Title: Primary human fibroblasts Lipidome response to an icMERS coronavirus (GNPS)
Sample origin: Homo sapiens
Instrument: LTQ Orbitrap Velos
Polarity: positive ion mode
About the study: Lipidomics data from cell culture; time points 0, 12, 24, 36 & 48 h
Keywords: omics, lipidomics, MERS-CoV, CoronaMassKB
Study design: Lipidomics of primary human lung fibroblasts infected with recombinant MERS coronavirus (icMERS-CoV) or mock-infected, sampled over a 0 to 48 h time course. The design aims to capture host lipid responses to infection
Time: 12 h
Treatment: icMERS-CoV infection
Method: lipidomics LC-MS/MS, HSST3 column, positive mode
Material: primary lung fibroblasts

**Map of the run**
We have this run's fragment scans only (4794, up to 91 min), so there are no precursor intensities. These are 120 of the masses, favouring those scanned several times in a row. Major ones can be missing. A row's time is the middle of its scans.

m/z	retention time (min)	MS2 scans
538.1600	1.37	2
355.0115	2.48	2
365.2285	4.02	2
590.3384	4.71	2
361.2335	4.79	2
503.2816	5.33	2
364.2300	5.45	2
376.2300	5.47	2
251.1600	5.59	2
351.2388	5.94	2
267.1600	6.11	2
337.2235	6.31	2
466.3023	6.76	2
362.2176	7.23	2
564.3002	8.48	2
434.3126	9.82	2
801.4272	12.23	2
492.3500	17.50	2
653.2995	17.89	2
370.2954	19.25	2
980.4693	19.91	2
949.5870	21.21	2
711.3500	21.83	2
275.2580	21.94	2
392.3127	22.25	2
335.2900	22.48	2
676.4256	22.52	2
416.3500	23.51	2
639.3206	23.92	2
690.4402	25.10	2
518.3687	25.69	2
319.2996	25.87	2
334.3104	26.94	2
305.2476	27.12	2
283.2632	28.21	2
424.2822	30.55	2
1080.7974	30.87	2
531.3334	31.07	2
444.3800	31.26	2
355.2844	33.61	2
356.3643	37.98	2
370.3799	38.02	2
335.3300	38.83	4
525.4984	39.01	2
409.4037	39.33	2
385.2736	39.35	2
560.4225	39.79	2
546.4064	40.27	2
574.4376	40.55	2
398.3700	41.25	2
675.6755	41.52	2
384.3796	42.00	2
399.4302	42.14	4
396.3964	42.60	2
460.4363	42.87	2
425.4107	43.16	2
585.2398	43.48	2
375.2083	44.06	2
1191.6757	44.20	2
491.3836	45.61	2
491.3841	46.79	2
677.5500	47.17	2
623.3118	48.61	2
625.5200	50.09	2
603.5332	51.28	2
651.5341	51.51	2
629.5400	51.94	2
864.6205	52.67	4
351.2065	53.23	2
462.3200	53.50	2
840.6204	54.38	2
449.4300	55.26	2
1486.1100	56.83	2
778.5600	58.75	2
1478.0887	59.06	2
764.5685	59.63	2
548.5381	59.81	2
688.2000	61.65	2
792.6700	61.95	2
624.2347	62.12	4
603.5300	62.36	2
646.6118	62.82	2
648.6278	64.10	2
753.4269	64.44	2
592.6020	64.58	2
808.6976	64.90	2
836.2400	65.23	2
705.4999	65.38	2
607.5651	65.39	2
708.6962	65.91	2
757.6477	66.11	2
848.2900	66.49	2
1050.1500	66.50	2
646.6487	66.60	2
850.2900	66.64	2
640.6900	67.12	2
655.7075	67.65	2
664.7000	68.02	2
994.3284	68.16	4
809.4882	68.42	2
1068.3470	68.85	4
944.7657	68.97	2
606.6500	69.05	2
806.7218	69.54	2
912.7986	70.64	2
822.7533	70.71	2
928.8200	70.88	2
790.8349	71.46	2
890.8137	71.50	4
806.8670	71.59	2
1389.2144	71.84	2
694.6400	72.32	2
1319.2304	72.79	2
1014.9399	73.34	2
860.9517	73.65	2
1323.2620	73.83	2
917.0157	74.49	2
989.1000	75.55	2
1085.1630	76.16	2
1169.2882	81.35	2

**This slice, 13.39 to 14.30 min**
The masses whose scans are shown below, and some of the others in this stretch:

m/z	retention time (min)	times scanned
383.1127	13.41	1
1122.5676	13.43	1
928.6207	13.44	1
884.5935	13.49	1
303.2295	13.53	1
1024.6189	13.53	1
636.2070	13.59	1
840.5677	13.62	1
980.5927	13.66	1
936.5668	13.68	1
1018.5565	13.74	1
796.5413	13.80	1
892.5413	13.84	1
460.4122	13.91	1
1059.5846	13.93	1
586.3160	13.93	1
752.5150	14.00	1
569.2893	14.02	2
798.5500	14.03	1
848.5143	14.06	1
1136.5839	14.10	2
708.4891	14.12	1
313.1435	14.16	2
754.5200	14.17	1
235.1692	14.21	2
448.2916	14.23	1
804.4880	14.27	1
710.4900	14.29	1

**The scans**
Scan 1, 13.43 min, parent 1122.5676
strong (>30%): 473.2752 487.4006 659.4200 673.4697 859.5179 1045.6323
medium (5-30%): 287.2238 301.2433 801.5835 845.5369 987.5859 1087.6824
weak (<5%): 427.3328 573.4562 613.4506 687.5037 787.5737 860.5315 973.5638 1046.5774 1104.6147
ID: Tentative composition C53H88NO24+. (p = 0.61).
Assigned peaks: 987.5859 C51H87O18+ | 859.5179 C48H75O13+ | 845.5369 C48H77O12+ | 801.5835 C48H81O9+ | 659.4200 C31H63O14+ | 487.4006 C28H55O6+ | 473.2752 C24H41O9+ | 287.2238 C19H29NO+•
Candidates for C53H84O24 [M+NH4]+, with the chance of each: Camellidin II, CC1(C)CCC2C(=O)CC3(C)C(=CCC4C5(C)CCC(OC6OC(C(=O)O)C(O)C(OC7OC(CO)C(O)C(O)C7OC7OC(CO)C(O)C(O)C7O)C6OC6OC(CO)C(O)C(O)C6O)C(C)(C)C5CCC43C)C2(O)C1 (0.09) | Camellioside a, CC1(C)CCC2(O)C(=O)CC3(C)C(=CCC4C5(C)CCC(OC6OC(C(=O)O)C(O)C(OC7OC(CO)C(O)C(O)C7OC7OC(CO)C(O)C(O)C7O)C6OC6OC(CO)C(O)C(O)C6O)C(C)(C)C5CCC43C)C2C1 (0.08) | Saponarioside L, CC1(C)CCC2(C(=O)OC3OC(COC4OC(CO)C(O)C(O)C4O)C(O)C(OC4OC(CO)C(O)C(O)C4O)C3O)CCC3(C)C(=CCC4C5(C)CCC(OC6OCC(O)C(O)C6O)C(C)(C(=O)O)C5CCC43C)C2C1 (0.08) | CC1(C)CCC2(C(=O)OC3OC(COC4OC(CO)C(O)C(O)C4OC4OC(CO)C(O)C(O)C4O)C(O)C(O)C3O)CCC3(C)C(=CCC4C5(C)CCC(OC6OCC(O)C(O)C6O)C(C)(C(=O)O)C5CCC43C)C2C1 (0.04) | other (0.71)

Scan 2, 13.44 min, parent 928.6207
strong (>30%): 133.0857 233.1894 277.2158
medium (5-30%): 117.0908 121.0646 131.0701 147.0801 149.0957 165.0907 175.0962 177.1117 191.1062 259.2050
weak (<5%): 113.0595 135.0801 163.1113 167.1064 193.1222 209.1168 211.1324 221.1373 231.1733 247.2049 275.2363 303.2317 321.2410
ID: C46H90NO17+; most likely C46H86O17 as [M+NH4]+. No structure assigned. (p = 0.76).
Assigned peaks: 321.2410 C20H33O3+ | 277.2158 C18H29O2+ | 275.2363 C19H31O+ | 259.2050 C18H27O+ | 233.1894 C16H25O+ | 209.1168 C12H17O3+ | 191.1062 C12H15O2+ | 177.1117 C8H17O4+ | 175.0962 C8H15O4+ | 165.0907 C10H13O2+ | 149.0957 C10H13O+ | 147.0801 C10H11O+ | 133.0857 C6H13O3+ | 131.0701 C6H11O3+ | 121.0646 C8H9O+ | 117.0908 C6H13O2+
Candidates for C46H86O17 [M+NH4]+, with the chance of each: CC(C)(C)CC(C)(C)c1ccc(OCCOCCOCCOCCOCCOCCOCCOCCOCCOCCOCCOCCOCCOCCOCCOCCO)cc1 (0.27) | CCCCCCCCc1ccc(OCCOCCOCCOCCOCCOCCOCCOCCOCCOCCOCCOCCOCCOCCOCCOCCO)cc1 (0.13) | other (0.60)

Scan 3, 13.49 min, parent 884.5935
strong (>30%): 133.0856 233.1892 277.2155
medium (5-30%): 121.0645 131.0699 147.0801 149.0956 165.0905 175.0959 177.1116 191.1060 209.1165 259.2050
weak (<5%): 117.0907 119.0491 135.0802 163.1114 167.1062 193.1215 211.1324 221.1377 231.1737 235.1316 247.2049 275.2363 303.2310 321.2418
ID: C44H86NO16+; most likely C44H82O16 as [M+NH4]+. No structure assigned. (p = 0.72).
Assigned peaks: 321.2418 C20H33O3+ | 277.2155 C18H29O2+ | 259.2050 C18H27O+ | 233.1892 C16H25O+ | 209.1165 C12H17O3+ | 193.1215 C12H17O2+ | 191.1060 C12H15O2+ | 177.1116 C8H17O4+ | 175.0959 C8H15O4+ | 165.0905 C10H13O2+ | 149.0956 C10H13O+ | 147.0801 C10H11O+ | 133.0856 C6H13O3+ | 131.0699 C6H11O3+ | 121.0645 C8H9O+ | 117.0907 C6H13O2+
Candidates for C44H82O16 [M+NH4]+, with the chance of each: CC(C)(C)CC(C)(C)c1ccc(OCCOCCOCCOCCOCCOCCOCCOCCOCCOCCOCCOCCOCCOCCOCCO)cc1 (0.24) | CCCCCCCCc1ccc(OCCOCCOCCOCCOCCOCCOCCOCCOCCOCCOCCOCCOCCOCCOCCO)cc1 (0.12) | other (0.64)

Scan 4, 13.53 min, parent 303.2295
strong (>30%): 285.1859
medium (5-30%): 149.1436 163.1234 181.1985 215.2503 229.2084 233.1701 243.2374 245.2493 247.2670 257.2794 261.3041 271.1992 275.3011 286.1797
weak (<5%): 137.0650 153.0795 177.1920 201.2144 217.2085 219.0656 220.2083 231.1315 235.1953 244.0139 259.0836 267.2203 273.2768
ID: Tentative composition C18H32NaO2+. This ion alone may not settle the call.

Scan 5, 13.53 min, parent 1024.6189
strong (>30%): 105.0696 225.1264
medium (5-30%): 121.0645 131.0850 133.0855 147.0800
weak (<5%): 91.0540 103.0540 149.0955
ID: By mass alone: 131.0850 C10H11+, 105.0696 C8H9+. No formula scored well. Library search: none.

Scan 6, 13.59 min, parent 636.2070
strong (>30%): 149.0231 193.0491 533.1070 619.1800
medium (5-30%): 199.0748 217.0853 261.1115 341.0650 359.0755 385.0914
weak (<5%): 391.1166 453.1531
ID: C33H34NO12+; most likely C33H30O12 as [M+NH4]+. No structure assigned. (p = 0.87).
Assigned peaks: 619.1800 C33H31O12+ (NH3 lost) | 533.1070 C28H21O11+ | 453.1531 C25H25O8+ | 385.0914 C20H17O8+ | 359.0755 C18H15O8+ | 341.0650 C18H13O7+ | 261.1115 C15H17O4+ | 217.0853 C13H13O3+ | 199.0748 C13H11O2+ | 193.0491 C10H9O4+ | 149.0231 C8H5O3+

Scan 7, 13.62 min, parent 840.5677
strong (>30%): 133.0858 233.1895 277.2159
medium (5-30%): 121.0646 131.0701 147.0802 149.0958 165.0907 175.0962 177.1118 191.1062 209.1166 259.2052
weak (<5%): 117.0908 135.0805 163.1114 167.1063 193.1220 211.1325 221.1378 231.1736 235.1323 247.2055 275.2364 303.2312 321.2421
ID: Tentatively Triton X-100.14, CC(C)(C)CC(C)(C)c1ccc(OCCOCCOCCOCCOCCOCCOCCOCCOCCOCCOCCOCCOCCOCCO)cc1 or a related isomer (C42H78O15, [M+NH4]+). (p = 0.51).
Assigned peaks: 277.2159 C18H29O2+ | 275.2364 C19H31O+ | 259.2052 C18H27O+ | 233.1895 C16H25O+ | 209.1166 C12H17O3+ | 193.1220 C12H17O2+ | 191.1062 C12H15O2+ | 177.1118 C8H17O4+ | 175.0962 C8H15O4+ | 165.0907 C10H13O2+ | 149.0958 C10H13O+ | 147.0802 C10H11O+ | 133.0858 C6H13O3+ | 131.0701 C6H11O3+ | 121.0646 C8H9O+ | 117.0908 C6H13O2+
Candidates for C42H78O15 [M+NH4]+, with the chance of each: Triton X-100.14, CC(C)(C)CC(C)(C)c1ccc(OCCOCCOCCOCCOCCOCCOCCOCCOCCOCCOCCOCCOCCOCCO)cc1 (0.27) | CCCCCCCCc1ccc(OCCOCCOCCOCCOCCOCCOCCOCCOCCOCCOCCOCCOCCOCCO)cc1 (0.15) | other (0.58)

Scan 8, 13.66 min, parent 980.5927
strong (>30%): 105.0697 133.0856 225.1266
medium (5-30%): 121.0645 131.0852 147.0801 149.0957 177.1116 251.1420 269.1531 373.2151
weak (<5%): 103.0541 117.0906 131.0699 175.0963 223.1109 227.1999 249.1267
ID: By mass alone: 131.0852 C10H11+, 105.0697 C8H9+. No formula scored well. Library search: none.

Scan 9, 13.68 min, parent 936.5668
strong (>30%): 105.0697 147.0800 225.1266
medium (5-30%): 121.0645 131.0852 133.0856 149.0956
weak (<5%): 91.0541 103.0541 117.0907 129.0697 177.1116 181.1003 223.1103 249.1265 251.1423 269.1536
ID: By mass alone: 131.0852 C10H11+, 105.0697 C8H9+. No formula scored well. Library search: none.

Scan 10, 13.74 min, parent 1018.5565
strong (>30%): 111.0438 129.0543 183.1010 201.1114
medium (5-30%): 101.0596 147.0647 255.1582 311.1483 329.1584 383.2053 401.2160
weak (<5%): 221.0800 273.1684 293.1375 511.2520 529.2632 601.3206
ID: C50H84NO20+; most likely C50H80O20 as [M+NH4]+. No structure assigned. (p = 0.86).
Assigned peaks: 401.2160 C20H33O8+ | 383.2053 C20H31O7+ | 329.1584 C16H25O7+ | 311.1483 C16H23O6+ | 255.1582 C14H23O4+ | 221.0800 C12H13O4+ | 201.1114 C10H17O4+ | 183.1010 C10H15O3+ | 147.0647 C6H11O4+ | 129.0543 C6H9O3+ | 111.0438 C6H7O2+ | 101.0596 C5H9O2+
Candidates for C50H80O20 [M+NH4]+, with the chance of each: O=C1CCCCC(=O)OCCCCOC(=O)CCCCC(=O)OCCCCOC(=O)CCCCC(=O)OCCCCOC(=O)CCCCC(=O)OCCCCOC(=O)CCCCC(=O)OCCCCO1 (0.13) | other (0.87)

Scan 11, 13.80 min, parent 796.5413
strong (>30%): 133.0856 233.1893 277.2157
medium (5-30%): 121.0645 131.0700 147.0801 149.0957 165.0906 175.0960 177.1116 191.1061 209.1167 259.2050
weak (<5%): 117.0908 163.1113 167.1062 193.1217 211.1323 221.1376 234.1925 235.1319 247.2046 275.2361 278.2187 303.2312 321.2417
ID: Tentatively Triton X-100.13, CC(C)(C)CC(C)(C)c1ccc(OCCOCCOCCOCCOCCOCCOCCOCCOCCOCCOCCOCCOCCO)cc1 or a related isomer (C40H74O14, [M+NH4]+). (p = 0.51).
Assigned peaks: 321.2417 C20H33O3+ | 277.2157 C18H29O2+ | 259.2050 C18H27O+ | 233.1893 C16H25O+ | 209.1167 C12H17O3+ | 191.1061 C12H15O2+ | 177.1116 C8H17O4+ | 175.0960 C8H15O4+ | 165.0906 C10H13O2+ | 149.0957 C10H13O+ | 147.0801 C10H11O+ | 133.0856 C6H13O3+ | 131.0700 C6H11O3+ | 121.0645 C8H9O+ | 117.0908 C6H13O2+
Candidates for C40H74O14 [M+NH4]+, with the chance of each: Triton X-100.13, CC(C)(C)CC(C)(C)c1ccc(OCCOCCOCCOCCOCCOCCOCCOCCOCCOCCOCCOCCOCCO)cc1 (0.28) | CCCCCCCCc1ccc(OCCOCCOCCOCCOCCOCCOCCOCCOCCOCCOCCOCCOCCO)cc1 (0.13) | other (0.59)

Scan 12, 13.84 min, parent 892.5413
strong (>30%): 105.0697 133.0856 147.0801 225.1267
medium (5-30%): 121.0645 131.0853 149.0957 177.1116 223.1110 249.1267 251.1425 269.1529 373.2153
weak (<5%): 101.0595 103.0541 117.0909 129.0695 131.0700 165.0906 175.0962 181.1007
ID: Tentative composition C48H78NO14+. (p = 0.59).
Assigned peaks: 373.2153 C26H29O2+ | 269.1529 C18H21O2+ | 251.1425 C18H19O+ | 249.1267 C18H17O+ | 225.1267 C16H17O+ | 223.1110 C16H15O+ | 149.0957 C10H13O+ | 147.0801 C10H11O+ | 131.0853 C10H11+ | 131.0700 C6H11O3+ | 121.0645 C8H9O+ | 105.0697 C8H9+
Candidates for C48H74O14 [M+NH4]+, with the chance of each: CC(c1ccccc1)c1ccc(OCCOCCOCCOCCOCCOCCOCCOCCOCCOCCOCCOCCOCCO)c(C(C)c2ccccc2)c1 (0.16) | other (0.84)

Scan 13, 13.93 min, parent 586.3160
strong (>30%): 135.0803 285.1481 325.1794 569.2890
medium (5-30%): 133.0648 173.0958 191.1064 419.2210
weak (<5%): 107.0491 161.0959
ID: Tentatively CC(C)(c1ccc(O)cc1)c1ccc(OCC(O)COc2ccc(C(C)(C)c3ccc(OCC4CO4)cc3)cc2)cc1 or a related isomer (C36H40O6, [M+NH4]+). (p = 0.50). Class: Benzene and substituted derivatives.
Assigned peaks: 569.2890 C36H41O6+ (NH3 lost) | 419.2210 C27H31O4+ | 325.1794 C21H25O3+ | 285.1481 C18H21O3+ | 191.1064 C12H15O2+ | 173.0958 C12H13O+ | 135.0803 C9H11O+ | 133.0648 C9H9O+ | 107.0491 C7H7O+
Candidates for C36H40O6 [M+NH4]+, with the chance of each: CC(C)(c1ccc(O)cc1)c1ccc(OCC(O)COc2ccc(C(C)(C)c3ccc(OCC4CO4)cc3)cc2)cc1 (0.22) | CC1(C)c2ccc(cc2)OCC(O)COc2ccc(cc2)C(C)(C)c2ccc(cc2)OCC(O)COc2ccc1cc2 (0.22) | other (0.56)

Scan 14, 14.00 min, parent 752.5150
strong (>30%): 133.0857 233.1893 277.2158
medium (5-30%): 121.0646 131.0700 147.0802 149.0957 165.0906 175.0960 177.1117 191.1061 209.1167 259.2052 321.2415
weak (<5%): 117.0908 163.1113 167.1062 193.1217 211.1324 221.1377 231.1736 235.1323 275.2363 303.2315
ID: Tentatively CC(C)(C)CC(C)(C)c1ccc(OCCOCCOCCOCCOCCOCCOCCOCCOCCOCCOCCOCCO)cc1 or a related isomer (C38H70O13, [M+NH4]+). (p = 0.51).
Assigned peaks: 321.2415 C20H33O3+ | 277.2158 C18H29O2+ | 259.2052 C18H27O+ | 233.1893 C16H25O+ | 209.1167 C12H17O3+ | 191.1061 C12H15O2+ | 177.1117 C8H17O4+ | 175.0960 C8H15O4+ | 165.0906 C10H13O2+ | 149.0957 C10H13O+ | 147.0802 C10H11O+ | 133.0857 C6H13O3+ | 131.0700 C6H11O3+ | 121.0646 C8H9O+
Candidates for C38H70O13 [M+NH4]+, with the chance of each: CC(C)(C)CC(C)(C)c1ccc(OCCOCCOCCOCCOCCOCCOCCOCCOCCOCCOCCOCCO)cc1 (0.25) | CCCCCCCCc1ccc(OCCOCCOCCOCCOCCOCCOCCOCCOCCOCCOCCOCCO)cc1 (0.17) | other (0.58)

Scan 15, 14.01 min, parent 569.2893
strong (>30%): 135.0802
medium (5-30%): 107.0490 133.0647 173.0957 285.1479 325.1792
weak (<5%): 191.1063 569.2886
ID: Tentatively CC(C)(c1ccc(O)cc1)c1ccc(OCC(O)COc2ccc(C(C)(C)c3ccc(OCC4CO4)cc3)cc2)cc1 or a related isomer (C36H40O6, [M+H]+). (p = 0.51). Class: Benzene and substituted derivatives.
Assigned peaks: 569.2886 precursor | 325.1792 C21H25O3+ | 285.1479 C18H21O3+ | 173.0957 C12H13O+ | 135.0802 C9H11O+ | 133.0647 C9H9O+ | 107.0490 C7H7O+

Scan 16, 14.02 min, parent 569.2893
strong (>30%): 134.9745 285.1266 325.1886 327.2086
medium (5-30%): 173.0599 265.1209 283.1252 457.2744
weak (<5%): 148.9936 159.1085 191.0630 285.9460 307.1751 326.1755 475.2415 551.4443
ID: Tentative composition C36H41O6+. (p = 0.81). Class: Benzene and substituted derivatives. A better scan would help confirm this.
Assigned peaks: 457.2744 C31H37O3+ | 327.2086 C25H27+ | 285.1266 C21H17O+ | 265.1209 C18H17O2+ | 173.0599 C11H9O2+

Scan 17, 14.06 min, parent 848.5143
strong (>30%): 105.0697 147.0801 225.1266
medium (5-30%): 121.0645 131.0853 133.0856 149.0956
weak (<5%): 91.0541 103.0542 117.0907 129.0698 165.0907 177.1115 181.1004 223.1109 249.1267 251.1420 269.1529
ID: By mass alone: 131.0853 C10H11+, 105.0697 C8H9+. No formula scored well. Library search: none.

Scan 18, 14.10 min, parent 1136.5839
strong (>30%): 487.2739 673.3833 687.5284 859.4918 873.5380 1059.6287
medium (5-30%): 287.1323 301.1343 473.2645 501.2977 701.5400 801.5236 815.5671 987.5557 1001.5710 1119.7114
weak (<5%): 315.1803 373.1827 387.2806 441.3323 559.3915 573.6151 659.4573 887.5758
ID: Tentative composition C54H90NO24+. (p = 0.59).
Assigned peaks: 1001.5710 C51H85O19+ | 859.4918 C40H75O19+ | 801.5236 C39H77O16+ | 659.4573 C32H67O13+ | 501.2977 C33H41O4+ | 487.2739 C21H43O12+ | 473.2645 C31H37O4+ | 287.1323 C10H23O9+

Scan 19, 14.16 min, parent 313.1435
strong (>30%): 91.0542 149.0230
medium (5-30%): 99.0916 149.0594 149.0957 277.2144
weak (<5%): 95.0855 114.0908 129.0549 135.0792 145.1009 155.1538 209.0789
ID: Tentatively Benzyl butyl phthalate, CCCCOC(=O)c1ccccc1C(=O)OCc1ccccc1 or a related isomer (C19H20O4, [M+H]+). (p = 0.69). Class: Benzene and substituted derivatives.
Assigned peaks: 149.0957 C10H13O+ | 149.0594 C9H9O2+ | 149.0230 C8H5O3+ | 91.0542 C7H7+
Candidates for C19H20O4 [M+H]+, with the chance of each: Benzyl butyl phthalate, CCCCOC(=O)c1ccccc1C(=O)OCc1ccccc1 (0.36) | other (0.64)

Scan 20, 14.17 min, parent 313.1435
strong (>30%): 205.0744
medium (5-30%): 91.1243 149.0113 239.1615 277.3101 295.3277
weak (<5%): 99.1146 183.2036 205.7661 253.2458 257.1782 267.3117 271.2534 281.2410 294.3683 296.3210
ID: The ion is C19H21O4+. A better scan would help confirm this. Much of the strong signal is not assigned to this ion.

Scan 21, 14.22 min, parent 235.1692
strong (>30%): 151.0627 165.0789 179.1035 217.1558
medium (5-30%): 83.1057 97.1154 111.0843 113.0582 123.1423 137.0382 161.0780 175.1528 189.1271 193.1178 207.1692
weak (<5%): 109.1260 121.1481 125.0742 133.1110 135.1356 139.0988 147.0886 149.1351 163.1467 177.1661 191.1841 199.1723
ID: Tentative composition C15H23O2+. Much of the strong signal is not assigned to this ion.

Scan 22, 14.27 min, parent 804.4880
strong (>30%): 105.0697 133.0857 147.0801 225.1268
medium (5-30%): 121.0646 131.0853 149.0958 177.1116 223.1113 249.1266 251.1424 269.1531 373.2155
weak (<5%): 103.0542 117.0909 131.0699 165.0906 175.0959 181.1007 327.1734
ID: By mass alone: 131.0853 C10H11+, 105.0697 C8H9+. No formula scored well. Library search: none.

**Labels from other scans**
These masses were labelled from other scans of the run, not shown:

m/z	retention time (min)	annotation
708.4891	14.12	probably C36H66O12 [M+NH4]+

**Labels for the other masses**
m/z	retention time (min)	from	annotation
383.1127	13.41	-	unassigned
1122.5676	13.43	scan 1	tentatively C53H88NO24+
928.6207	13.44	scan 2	probably C46H86O17 [M+NH4]+
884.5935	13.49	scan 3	probably C44H82O16 [M+NH4]+
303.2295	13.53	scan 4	tentatively C18H32NaO2+
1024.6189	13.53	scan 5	unassigned
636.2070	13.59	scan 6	probably C33H30O12 [M+NH4]+
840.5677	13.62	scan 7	tentatively Triton X-100.14 or an isomer, C42H78O15 [M+NH4]+, usually a lab contaminant
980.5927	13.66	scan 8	unassigned
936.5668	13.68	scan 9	unassigned
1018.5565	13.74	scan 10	probably C50H80O20 [M+NH4]+
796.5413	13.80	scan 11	tentatively Triton X-100.13 or an isomer, C40H74O14 [M+NH4]+, usually a lab contaminant
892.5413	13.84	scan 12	tentatively C48H78NO14+
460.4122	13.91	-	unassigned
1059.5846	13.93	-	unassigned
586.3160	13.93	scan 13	tentatively CC(C)(c1ccc(O)cc1)c1ccc(OCC(O)COc2ccc(C(C)(C)c3ccc(OCC4CO4)cc3)cc2)cc1 or an isomer, C36H40O6 [M+NH4]+, usually a lab contaminant
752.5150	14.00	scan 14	tentatively CC(C)(C)CC(C)(C)c1ccc(OCCOCCOCCOCCOCCOCCOCCOCCOCCOCCOCCOCCO)cc1 or an isomer, C38H70O13 [M+NH4]+, usually a lab contaminant
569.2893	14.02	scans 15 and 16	tentatively CC(C)(c1ccc(O)cc1)c1ccc(OCC(O)COc2ccc(C(C)(C)c3ccc(OCC4CO4)cc3)cc2)cc1 or an isomer, C36H40O6 [M+H]+, usually a lab contaminant
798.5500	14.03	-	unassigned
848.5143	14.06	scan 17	unassigned
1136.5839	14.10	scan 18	tentatively C54H90NO24+
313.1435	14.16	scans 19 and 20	tentatively Benzyl butyl phthalate or an isomer, C19H20O4 [M+H]+, usually a lab contaminant
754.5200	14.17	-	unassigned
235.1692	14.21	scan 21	tentatively C15H23O2+ (the spectrum may be mixed)
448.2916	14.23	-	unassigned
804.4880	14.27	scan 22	unassigned
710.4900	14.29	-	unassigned